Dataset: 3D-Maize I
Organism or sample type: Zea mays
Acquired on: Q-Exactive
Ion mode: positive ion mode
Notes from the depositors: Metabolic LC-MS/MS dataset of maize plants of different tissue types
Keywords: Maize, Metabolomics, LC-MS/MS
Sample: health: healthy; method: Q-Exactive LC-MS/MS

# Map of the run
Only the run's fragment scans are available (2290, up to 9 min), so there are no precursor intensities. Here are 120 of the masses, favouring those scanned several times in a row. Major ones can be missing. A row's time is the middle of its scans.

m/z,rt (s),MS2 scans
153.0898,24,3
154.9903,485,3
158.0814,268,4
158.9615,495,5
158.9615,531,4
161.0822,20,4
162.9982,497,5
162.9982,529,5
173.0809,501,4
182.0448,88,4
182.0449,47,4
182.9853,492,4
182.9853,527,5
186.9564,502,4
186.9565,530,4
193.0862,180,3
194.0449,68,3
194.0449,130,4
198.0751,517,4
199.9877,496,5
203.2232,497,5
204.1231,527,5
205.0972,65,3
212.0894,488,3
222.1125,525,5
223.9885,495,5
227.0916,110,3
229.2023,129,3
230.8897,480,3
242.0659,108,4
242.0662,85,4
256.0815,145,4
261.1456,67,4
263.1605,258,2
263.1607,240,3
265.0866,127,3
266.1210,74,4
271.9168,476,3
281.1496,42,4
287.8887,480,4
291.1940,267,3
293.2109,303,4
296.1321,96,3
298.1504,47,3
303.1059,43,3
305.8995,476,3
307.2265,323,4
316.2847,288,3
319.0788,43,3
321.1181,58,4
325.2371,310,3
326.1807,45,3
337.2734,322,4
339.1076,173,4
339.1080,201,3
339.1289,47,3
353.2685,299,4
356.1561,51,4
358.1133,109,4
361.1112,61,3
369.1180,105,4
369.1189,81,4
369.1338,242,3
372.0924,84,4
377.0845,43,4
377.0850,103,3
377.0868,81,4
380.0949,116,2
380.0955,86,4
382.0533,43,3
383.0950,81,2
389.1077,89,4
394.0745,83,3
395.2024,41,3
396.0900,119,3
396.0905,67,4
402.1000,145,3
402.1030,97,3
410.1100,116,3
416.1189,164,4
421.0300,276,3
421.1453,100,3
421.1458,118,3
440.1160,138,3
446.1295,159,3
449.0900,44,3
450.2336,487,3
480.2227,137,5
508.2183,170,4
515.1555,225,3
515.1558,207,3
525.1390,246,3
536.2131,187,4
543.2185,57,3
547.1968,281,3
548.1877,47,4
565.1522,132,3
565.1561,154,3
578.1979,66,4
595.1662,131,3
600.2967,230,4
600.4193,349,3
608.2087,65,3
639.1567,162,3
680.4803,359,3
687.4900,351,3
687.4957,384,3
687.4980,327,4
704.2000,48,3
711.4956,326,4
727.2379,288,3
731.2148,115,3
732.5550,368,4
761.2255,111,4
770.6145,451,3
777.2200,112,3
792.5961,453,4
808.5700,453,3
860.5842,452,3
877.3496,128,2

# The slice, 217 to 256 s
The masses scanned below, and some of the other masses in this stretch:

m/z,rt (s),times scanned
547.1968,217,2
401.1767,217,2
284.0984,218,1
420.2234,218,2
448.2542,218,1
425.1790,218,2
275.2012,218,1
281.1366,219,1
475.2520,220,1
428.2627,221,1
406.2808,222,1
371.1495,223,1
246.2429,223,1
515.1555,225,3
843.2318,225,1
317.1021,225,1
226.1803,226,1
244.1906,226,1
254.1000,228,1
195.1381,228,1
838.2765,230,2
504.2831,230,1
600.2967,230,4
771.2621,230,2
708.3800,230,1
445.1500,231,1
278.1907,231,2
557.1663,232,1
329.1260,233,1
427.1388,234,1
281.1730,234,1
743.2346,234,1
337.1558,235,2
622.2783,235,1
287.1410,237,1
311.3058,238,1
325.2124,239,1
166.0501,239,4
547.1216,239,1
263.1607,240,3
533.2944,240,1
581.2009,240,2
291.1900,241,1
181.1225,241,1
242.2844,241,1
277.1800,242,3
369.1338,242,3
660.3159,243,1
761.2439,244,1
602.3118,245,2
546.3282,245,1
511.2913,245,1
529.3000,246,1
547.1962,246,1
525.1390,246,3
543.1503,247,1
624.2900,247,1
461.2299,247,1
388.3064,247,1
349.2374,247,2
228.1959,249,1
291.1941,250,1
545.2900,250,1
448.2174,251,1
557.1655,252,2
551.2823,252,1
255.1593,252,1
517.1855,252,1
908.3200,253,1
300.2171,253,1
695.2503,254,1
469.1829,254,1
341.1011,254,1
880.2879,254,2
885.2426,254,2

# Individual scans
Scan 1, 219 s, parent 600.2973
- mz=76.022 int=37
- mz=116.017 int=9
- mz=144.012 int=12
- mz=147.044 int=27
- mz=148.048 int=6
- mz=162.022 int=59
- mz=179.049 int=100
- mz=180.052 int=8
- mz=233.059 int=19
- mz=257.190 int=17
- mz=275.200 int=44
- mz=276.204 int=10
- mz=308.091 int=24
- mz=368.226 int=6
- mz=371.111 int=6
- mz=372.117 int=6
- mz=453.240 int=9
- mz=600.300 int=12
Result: Assigned product ions: 179.049 C5H11N2O3S+, 162.022 C5H8NO3S+. Ion formula probably C28H46N3O9S+.

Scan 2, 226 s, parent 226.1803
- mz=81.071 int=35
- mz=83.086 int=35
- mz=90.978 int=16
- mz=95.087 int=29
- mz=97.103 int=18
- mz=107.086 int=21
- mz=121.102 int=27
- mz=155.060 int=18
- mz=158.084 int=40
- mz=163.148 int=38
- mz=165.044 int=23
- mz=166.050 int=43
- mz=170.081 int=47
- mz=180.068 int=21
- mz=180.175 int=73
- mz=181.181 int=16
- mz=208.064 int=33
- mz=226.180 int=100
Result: Mass differences fit CH2O2 to 180.175. Peaks explained: 180.175 C12H22N+, 163.148 C12H19+, 121.102 C9H13+, 107.086 C8H11+, 83.086 C6H11+, 81.071 C6H9+. Ion formula C13H24NO2+; adduct and structure open. Much of the strong signal is not assigned to this ion.

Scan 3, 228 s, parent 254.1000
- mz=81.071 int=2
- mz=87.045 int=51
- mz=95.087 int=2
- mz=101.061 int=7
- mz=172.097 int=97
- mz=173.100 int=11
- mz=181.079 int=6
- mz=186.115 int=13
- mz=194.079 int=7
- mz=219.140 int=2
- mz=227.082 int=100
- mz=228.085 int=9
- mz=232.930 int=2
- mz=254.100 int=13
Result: Ion C10H17NNaO5+, likely [M+Na]+ of C10H17NO5; structure open. This ion alone may not settle the call.

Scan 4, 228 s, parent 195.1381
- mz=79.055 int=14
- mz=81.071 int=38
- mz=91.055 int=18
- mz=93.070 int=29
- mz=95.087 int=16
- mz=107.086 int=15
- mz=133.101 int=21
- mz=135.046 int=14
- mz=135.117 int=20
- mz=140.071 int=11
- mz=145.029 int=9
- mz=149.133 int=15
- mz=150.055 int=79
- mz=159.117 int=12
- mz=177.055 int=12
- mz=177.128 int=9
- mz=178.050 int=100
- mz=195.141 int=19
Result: Mass differences fit 2 H2O to 159.117, CH2O2 to 149.133, C2H4O2 to 135.117. Fragments: 135.117 C10H15+, 133.101 C10H13+, 93.070 C7H9+, 81.071 C6H9+. Ion formula C12H19O2+; adduct and structure open.

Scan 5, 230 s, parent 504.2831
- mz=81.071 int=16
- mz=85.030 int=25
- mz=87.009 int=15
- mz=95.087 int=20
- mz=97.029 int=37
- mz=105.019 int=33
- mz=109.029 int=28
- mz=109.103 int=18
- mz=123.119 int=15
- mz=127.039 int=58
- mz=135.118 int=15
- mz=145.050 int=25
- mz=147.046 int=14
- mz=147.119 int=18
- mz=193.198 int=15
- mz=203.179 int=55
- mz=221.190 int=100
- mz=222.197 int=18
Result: Assigned product ions: 221.190 C15H25O+, 203.179 C15H23+, 127.039 C6H7O3+, 97.029 C5H5O2+. Ion C24H42NO10+, likely [M+NH4]+ of C24H38O10; structure open.

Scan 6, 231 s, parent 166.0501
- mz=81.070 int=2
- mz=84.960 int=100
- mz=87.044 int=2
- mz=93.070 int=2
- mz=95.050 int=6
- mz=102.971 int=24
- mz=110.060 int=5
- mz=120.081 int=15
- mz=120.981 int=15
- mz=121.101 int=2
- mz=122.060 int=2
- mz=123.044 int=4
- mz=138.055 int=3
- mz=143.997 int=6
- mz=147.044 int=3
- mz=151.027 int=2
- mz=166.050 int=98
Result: Likely calcium adduct ion: CaC2H12N3O3+.

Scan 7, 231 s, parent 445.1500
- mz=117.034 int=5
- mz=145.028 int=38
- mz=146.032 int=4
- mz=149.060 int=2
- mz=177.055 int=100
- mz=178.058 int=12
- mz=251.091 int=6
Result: Assigned ions: 251.091 C13H15O5+, 177.055 C10H9O3+, 145.028 C9H5O2+, 117.034 C8H5O+. Tentatively Diferuloyl glycerol, COc1cc(C=CC(=O)OCC(O)COC(=O)C=Cc2ccc(O)c(OC)c2)ccc1O (C23H24O9, [M+H]+). Likely class: Cinnamic acids and derivatives.
Ranked candidates for C23H24O9 [M+H]+:
- Diferuloyl glycerol, COc1cc(C=CC(=O)OCC(O)COC(=O)C=Cc2ccc(O)c(OC)c2)ccc1O: 61%
- 1,2-diferuloyl-glycerol, COc1cc(C=CC(=O)OCC(CO)OC(=O)C=Cc2ccc(O)c(OC)c2)ccc1O: 26%
- none of these: 13%

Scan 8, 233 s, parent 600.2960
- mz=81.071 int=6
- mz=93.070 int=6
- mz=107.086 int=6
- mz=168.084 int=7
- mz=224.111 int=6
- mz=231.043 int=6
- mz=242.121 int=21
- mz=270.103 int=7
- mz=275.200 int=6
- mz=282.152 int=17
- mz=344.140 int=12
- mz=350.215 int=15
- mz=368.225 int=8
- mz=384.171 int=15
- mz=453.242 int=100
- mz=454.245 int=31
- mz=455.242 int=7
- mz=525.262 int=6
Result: Small ions: 107.086 C8H11+, 93.070 C7H9+, 81.071 C6H9+. No confident formula. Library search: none.

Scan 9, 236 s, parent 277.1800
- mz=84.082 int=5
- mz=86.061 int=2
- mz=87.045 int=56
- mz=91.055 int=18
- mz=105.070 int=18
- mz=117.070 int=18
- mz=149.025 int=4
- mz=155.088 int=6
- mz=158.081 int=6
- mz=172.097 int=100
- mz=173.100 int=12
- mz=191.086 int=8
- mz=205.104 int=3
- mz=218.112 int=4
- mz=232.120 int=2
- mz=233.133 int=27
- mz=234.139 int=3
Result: Ion formula probably C17H25O3+. This spectrum alone may not be enough to confirm it. Much of the strong signal is not assigned to this ion.

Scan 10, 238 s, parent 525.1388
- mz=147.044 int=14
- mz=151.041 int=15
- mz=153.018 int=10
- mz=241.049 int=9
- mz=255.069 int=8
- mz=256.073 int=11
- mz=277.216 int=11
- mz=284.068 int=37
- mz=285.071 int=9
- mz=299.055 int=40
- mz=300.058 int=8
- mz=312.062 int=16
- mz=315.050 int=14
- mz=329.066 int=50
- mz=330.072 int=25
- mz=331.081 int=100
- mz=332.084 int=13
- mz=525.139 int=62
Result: Assigned product ions: 331.081 C17H15O7+, 329.066 C17H13O7+. Ion C27H25O11+, likely [M+H]+ of C27H24O11; structure open.
Ranked candidates for C27H24O11 [M+H]+:
- COc1cc(C(=O)C(CO)Oc2c(OC)cc(-c3cc(=O)c4c(O)cc(O)cc4o3)cc2OC)ccc1O (in silico): 20%
- none of these: 80%

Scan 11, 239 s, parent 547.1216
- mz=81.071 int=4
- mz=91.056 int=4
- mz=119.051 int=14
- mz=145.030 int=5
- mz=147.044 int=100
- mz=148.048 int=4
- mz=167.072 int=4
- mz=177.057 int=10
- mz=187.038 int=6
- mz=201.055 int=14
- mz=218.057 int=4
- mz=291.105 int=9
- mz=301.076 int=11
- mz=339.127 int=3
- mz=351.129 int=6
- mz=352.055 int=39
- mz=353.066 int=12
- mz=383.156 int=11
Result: Ion C27H24NaO11+, likely [M+Na]+ of C27H24O11; structure open. This ion alone may not settle the call.

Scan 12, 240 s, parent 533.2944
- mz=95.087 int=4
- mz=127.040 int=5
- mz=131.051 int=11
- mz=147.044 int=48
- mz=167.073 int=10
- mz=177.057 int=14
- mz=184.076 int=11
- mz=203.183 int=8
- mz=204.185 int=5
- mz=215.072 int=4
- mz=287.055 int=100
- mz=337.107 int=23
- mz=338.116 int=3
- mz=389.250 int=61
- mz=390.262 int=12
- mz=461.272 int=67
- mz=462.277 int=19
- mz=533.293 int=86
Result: Ion formula probably C24H46NaO11+. A better scan would help confirm this.

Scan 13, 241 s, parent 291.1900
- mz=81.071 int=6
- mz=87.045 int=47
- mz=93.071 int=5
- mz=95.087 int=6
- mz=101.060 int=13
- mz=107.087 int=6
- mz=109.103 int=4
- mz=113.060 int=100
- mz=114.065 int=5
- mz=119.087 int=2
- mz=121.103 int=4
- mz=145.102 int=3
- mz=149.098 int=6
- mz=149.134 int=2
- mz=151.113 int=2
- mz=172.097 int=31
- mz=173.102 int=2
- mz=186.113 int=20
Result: Small ions: 113.060 C6H9O2+, 101.060 C5H9O2+, 87.045 C4H7O2+. No confident formula. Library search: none.

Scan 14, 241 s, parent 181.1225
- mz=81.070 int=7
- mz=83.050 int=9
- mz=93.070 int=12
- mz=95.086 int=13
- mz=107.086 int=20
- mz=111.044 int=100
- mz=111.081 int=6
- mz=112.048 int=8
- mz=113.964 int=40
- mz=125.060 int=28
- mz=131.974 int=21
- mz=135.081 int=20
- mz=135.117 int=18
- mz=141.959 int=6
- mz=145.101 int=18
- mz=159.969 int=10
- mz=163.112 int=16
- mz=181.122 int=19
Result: Mass differences fit 2 H2O to 145.101, CH2O2 to 135.117, C2H6O to 135.081, C4H8 to 125.060. Peaks explained: 145.101 C11H13+, 135.117 C10H15+, 135.081 C9H11O+, 125.060 C7H9O2+, 111.044 C6H7O2+, 107.086 C8H11+. Ion C11H17O2+, likely [M+H]+ of C11H16O2; structure open.

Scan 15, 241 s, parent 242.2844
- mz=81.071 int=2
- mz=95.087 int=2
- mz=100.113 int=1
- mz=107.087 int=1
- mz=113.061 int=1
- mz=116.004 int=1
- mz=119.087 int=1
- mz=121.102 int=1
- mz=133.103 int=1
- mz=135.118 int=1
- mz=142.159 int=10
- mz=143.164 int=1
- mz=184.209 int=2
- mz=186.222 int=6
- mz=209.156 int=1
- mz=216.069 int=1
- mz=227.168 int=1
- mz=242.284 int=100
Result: Mass differences fit C4H8 to 186.222. Likely Tetrabutylammonium, CCCC[N+](CCCC)(CCCC)CCCC (C16H36N, [M]+). A better scan would help confirm this.
Ranked candidates for C16H36N [M]+:
- Tetrabutylammonium, CCCC[N+](CCCC)(CCCC)CCCC: 75%
- none of these: 25%

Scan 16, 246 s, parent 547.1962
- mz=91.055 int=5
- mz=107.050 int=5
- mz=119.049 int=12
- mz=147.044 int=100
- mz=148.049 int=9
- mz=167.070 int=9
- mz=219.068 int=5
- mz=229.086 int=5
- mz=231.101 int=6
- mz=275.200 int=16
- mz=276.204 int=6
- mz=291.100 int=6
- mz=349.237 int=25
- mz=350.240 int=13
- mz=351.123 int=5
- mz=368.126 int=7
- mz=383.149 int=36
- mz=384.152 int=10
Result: Assigned product ions: 383.149 C22H23O6+, 147.044 C9H7O2+. Ion C31H31O9+, likely [M+H]+ of C31H30O9; structure open.

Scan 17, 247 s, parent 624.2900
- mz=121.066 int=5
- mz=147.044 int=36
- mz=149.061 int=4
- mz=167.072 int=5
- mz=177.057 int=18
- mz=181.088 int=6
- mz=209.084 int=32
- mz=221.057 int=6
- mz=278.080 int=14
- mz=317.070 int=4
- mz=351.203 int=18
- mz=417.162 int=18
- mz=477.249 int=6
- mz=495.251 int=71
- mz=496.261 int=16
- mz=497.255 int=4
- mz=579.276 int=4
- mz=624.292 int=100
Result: Ion formula probably C28H47N3NaO9S+. A better scan would help confirm this.

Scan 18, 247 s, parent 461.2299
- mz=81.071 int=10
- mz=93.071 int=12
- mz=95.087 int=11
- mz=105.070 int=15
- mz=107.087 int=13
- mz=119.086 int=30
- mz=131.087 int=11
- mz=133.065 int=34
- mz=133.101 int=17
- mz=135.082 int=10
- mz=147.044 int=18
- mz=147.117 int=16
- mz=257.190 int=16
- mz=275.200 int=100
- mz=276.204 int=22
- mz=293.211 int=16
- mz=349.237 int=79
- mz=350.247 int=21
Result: Ion formula probably C24H33N2O7+. This spectrum alone may not be enough to confirm it.

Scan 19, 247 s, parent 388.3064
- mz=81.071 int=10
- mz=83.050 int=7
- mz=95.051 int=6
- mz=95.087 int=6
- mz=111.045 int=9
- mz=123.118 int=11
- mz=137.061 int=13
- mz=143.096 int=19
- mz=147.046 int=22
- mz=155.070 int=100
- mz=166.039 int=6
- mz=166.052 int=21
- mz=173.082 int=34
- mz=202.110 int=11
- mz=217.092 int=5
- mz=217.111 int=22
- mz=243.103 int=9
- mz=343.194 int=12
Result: Ion formula probably C21H42NO5+. A better scan would help confirm this.

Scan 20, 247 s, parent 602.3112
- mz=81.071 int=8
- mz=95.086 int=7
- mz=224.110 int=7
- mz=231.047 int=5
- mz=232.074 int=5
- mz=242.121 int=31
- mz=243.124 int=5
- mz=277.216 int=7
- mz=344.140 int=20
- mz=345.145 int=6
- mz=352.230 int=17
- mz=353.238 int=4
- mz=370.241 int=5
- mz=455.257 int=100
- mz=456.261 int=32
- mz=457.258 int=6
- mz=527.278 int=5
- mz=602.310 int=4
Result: Ion formula probably C28H48N3O9S+. This ion alone may not settle the call.

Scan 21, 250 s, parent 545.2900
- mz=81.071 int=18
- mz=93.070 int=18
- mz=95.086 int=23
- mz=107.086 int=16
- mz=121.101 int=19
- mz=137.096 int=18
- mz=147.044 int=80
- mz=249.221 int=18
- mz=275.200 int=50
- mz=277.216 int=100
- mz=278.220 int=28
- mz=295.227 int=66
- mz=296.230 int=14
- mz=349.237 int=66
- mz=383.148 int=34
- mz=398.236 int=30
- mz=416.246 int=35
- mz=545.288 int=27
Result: Small ions: 137.096 C9H13O+, 121.101 C9H13+, 107.086 C8H11+, 95.086 C7H11+, 93.070 C7H9+. No confident formula. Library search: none.

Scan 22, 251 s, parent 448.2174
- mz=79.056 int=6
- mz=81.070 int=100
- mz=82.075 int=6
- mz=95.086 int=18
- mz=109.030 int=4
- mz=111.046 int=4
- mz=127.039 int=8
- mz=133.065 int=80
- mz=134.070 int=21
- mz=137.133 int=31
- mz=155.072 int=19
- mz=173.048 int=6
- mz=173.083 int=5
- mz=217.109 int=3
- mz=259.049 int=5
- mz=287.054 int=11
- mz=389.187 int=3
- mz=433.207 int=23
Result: Assigned ions: 137.133 C10H17+, 133.065 C9H9O+, 95.086 C7H11+, 81.070 C6H9+. Ion C20H34NO10+, likely [M+NH4]+ of C20H30O10; structure open.

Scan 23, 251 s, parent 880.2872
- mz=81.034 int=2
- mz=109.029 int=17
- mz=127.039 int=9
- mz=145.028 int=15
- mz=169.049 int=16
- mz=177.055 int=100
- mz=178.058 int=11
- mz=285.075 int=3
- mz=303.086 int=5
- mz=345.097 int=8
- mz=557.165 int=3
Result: Fragment formulas: 177.055 C10H9O3+, 109.029 C6H5O2+. [M+NH4]+ of C40H46O21; a weak lead is COc1cc(C=CC(=O)OCC2OC(COC(C)=O)(OC3OC(COC(C)=O)C(O)C(OC(C)=O)C3OC(C)=O)C(OC(=O)C=Cc3ccc(O)c(OC)c3)C2O)ccc1O or something close to it.

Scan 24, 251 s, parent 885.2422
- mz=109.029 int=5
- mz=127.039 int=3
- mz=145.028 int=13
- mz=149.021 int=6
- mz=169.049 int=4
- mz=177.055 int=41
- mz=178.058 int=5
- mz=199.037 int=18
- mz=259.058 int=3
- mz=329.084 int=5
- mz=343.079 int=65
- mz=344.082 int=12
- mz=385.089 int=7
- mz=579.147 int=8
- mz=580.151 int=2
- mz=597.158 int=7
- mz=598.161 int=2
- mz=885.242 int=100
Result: Comes out with scan 23, and the two masses fit one molecule, C40H46O21, as [M+NH4]+ there and [M+Na]+ here. Assigned product ions: 597.158 C28H30NaO13+, 579.147 C28H28NaO12+, 343.079 C16H16NaO7+, 199.037 C10H8NaO3+, 177.055 C10H9O3+, 145.028 C9H5O2+. [M+Na]+ of C40H46O21; a weak lead is COc1cc(C=CC(=O)OCC2OC(COC(C)=O)(OC3OC(COC(C)=O)C(O)C(OC(C)=O)C3OC(C)=O)C(OC(=O)C=Cc3ccc(O)c(OC)c3)C2O)ccc1O or something close to it.

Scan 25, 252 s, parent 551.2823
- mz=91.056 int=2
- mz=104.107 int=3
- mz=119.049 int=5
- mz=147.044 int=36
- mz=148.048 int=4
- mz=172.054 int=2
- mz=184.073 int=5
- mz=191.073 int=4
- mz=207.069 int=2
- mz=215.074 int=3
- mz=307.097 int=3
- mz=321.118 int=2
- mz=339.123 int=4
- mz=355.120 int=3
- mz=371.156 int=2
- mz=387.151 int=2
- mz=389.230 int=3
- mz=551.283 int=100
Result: Ion C27H44NaO10+, likely [M+Na]+ of C27H44O10; structure open. A better scan would help confirm this.
Ranked candidates for C27H44O10 [M+Na]+:
- CCC=CCC1C(=O)C=CC1CCCCCCCC(=O)OCC(O)COC1OC(CO)C(O)C(O)C1O: 11%
- none of these: 89%

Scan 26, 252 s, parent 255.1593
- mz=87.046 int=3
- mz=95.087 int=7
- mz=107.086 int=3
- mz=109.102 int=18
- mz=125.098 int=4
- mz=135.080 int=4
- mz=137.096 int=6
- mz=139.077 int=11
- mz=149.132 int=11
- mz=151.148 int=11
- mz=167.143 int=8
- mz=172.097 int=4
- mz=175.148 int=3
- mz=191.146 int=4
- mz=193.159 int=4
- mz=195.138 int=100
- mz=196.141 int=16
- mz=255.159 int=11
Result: Mass differences fit C2H4O2 to 195.138, C6H10O4 to 109.102. Assigned product ions: 195.138 C12H19O2+, 151.148 C11H19+, 109.102 C8H13+. Ion C14H23O4+, likely [M+H]+ of C14H22O4; structure open.

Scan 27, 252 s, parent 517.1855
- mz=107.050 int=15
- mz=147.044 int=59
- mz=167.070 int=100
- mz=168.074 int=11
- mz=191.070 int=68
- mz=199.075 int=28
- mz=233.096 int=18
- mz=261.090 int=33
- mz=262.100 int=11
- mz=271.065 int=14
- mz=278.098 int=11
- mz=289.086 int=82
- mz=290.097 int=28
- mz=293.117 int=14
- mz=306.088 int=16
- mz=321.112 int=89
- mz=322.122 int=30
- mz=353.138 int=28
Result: Assigned product ions: 321.112 C20H17O4+, 167.070 C9H11O3+. Ion C30H29O8+, likely [M+H]+ of C30H28O8; structure open.

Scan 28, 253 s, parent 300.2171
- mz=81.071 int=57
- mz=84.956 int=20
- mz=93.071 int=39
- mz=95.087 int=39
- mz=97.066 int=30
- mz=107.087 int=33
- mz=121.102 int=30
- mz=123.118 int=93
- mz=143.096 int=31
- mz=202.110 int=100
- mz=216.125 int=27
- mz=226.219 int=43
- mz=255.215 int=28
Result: Ion formula probably C16H30NO4+. A better scan would help confirm this.

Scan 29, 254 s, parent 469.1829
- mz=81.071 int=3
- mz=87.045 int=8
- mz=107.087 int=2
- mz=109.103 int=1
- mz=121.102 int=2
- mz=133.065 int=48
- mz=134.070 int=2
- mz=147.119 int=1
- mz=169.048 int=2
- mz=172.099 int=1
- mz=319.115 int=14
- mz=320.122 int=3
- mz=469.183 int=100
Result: Ion formula probably C24H30NaO8+.

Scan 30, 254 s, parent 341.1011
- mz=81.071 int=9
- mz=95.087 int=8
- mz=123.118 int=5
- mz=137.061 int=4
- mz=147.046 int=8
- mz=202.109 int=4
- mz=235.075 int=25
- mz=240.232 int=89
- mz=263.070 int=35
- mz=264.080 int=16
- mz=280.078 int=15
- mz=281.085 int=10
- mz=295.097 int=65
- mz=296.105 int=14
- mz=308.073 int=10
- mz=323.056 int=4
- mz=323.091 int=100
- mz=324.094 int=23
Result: Mass differences fit H2O to 323.091, CH2O2 to 295.097. Assigned product ions: 323.091 C19H15O5+, 295.097 C18H15O4+, 263.070 C17H11O3+, 235.075 C16H11O2+, 95.087 C7H11+. Ion C19H17O6+, likely [M+H]+ of C19H16O6; structure open.
Ranked candidates for C19H16O6 [M+H]+:
- COc1cc(-c2c(O)c(C=O)cc3ccc(O)c(OC)c23)ccc1O: 7%
- COc1cc(-c2cc3cc(C=CC(=O)O)cc(OC)c3o2)ccc1O: 5%
- COc1ccc(-c2cc3cc(C=CC(=O)O)cc(OC)c3o2)cc1O: 3%
- none of these: 85%

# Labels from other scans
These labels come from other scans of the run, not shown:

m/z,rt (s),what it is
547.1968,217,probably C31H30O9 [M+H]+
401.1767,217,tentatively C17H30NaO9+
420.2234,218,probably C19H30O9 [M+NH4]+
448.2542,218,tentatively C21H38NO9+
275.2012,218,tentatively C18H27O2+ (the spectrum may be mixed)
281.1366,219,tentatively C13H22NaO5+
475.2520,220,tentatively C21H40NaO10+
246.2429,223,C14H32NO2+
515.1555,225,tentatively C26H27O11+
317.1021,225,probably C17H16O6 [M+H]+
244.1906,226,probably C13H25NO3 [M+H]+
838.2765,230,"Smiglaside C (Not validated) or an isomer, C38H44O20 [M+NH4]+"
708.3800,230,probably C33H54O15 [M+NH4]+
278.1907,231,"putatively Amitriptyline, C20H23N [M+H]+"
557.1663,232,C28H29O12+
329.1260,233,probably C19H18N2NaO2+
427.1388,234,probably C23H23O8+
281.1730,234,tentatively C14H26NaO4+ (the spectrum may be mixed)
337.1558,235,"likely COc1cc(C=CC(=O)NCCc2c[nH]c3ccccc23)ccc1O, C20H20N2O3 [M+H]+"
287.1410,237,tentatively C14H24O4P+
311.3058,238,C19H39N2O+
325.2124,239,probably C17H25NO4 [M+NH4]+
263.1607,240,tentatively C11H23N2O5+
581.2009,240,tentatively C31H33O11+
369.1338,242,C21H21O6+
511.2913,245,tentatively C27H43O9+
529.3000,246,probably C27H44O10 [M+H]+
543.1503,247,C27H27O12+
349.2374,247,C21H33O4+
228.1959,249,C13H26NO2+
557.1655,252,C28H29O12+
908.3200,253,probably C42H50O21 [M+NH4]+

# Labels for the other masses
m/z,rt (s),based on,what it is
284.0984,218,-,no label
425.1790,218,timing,probably [M+Na]+ of the molecule that gives 420.2234 (C19H30O9)
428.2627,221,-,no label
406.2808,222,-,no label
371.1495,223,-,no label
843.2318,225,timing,probably [M+Na]+ of the molecule that gives 838.2765 (Smiglaside C (Not validated) or an isomer)
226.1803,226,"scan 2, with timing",probably [M+H-H2O]+ of the molecule that gives 244.1906 (C13H25NO3)
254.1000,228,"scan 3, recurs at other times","probably C10H17NO5 [M+Na]+ (perhaps background, or a peak's tail)"
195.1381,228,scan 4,probably C12H19O2+
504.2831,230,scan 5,probably C24H38O10 [M+NH4]+
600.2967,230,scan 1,tentatively C28H46N3O9S+
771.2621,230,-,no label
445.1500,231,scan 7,"tentatively Diferuloyl glycerol, C23H24O9 [M+H]+"
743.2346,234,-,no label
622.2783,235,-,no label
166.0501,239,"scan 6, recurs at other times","probably a calcium adduct ion (perhaps background, or a peak's tail)"
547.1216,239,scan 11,probably C27H24O11 [M+Na]+
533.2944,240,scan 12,tentatively C24H46NaO11+
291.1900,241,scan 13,no label
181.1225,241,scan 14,probably C11H16O2 [M+H]+
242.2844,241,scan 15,"likely Tetrabutylammonium, C16H36N [M]+, usually a lab contaminant"
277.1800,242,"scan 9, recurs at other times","tentatively C17H25O3+ (the spectrum may be mixed) (perhaps background, or a peak's tail)"
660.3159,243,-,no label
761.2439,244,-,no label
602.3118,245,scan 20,tentatively C28H48N3O9S+
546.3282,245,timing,probably [M+NH4]+ of the molecule that gives 529.3000 (C27H44O10)
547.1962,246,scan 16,probably C31H30O9 [M+H]+
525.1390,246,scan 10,probably C27H24O11 [M+H]+
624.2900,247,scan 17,tentatively C28H47N3NaO9S+
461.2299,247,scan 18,tentatively C24H33N2O7+
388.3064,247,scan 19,tentatively C21H42NO5+
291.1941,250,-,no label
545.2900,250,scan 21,no label
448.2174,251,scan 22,probably C20H30O10 [M+NH4]+
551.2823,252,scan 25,probably C27H44O10 [M+Na]+
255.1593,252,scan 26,probably C14H22O4 [M+H]+
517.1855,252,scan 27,probably C30H28O8 [M+H]+
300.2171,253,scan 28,tentatively C16H30NO4+
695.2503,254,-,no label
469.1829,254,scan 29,tentatively C24H30NaO8+
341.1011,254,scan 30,probably C19H16O6 [M+H]+
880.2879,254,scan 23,"tentatively COc1cc(C=CC(=O)OCC2OC(COC(C)=O)(OC3OC(COC(C)=O)C(O)C(OC(C)=O)C3OC(C)=O)C(OC(=O)C=Cc3ccc(O)c(OC)c3)C2O)ccc1O or an isomer, C40H46O21 [M+NH4]+"
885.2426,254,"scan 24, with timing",probably [M+Na]+ of the molecule that gives 880.2879 (C40H46O21)

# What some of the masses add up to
- At 218 s, 2 masses probably come from one molecule, C19H30O9: 420.2234 [M+NH4]+ and 425.1790 [M+Na]+.
- At 226 s, 2 masses probably come from one molecule, C13H25NO3: 244.1906 [M+H]+ and 226.1803 [M+H-H2O]+.
- At 230 s, 2 masses probably come from one molecule, Smiglaside C (Not validated) or an isomer (C38H44O20): 838.2765 [M+NH4]+ and 843.2318 [M+Na]+.
- At 246 s, 2 masses probably come from one molecule, C27H44O10: 529.3000 [M+H]+ and 546.3282 [M+NH4]+.
- At 254 s, 2 masses probably come from one molecule, tentatively COc1cc(C=CC(=O)OCC2OC(COC(C)=O)(OC3OC(COC(C)=O)C(O)C(OC(C)=O)C3OC(C)=O)C(OC(=O)C=Cc3ccc(O)c(OC)c3)C2O)ccc1O or an isomer (C40H46O21): 880.2879 [M+NH4]+ and 885.2426 [M+Na]+.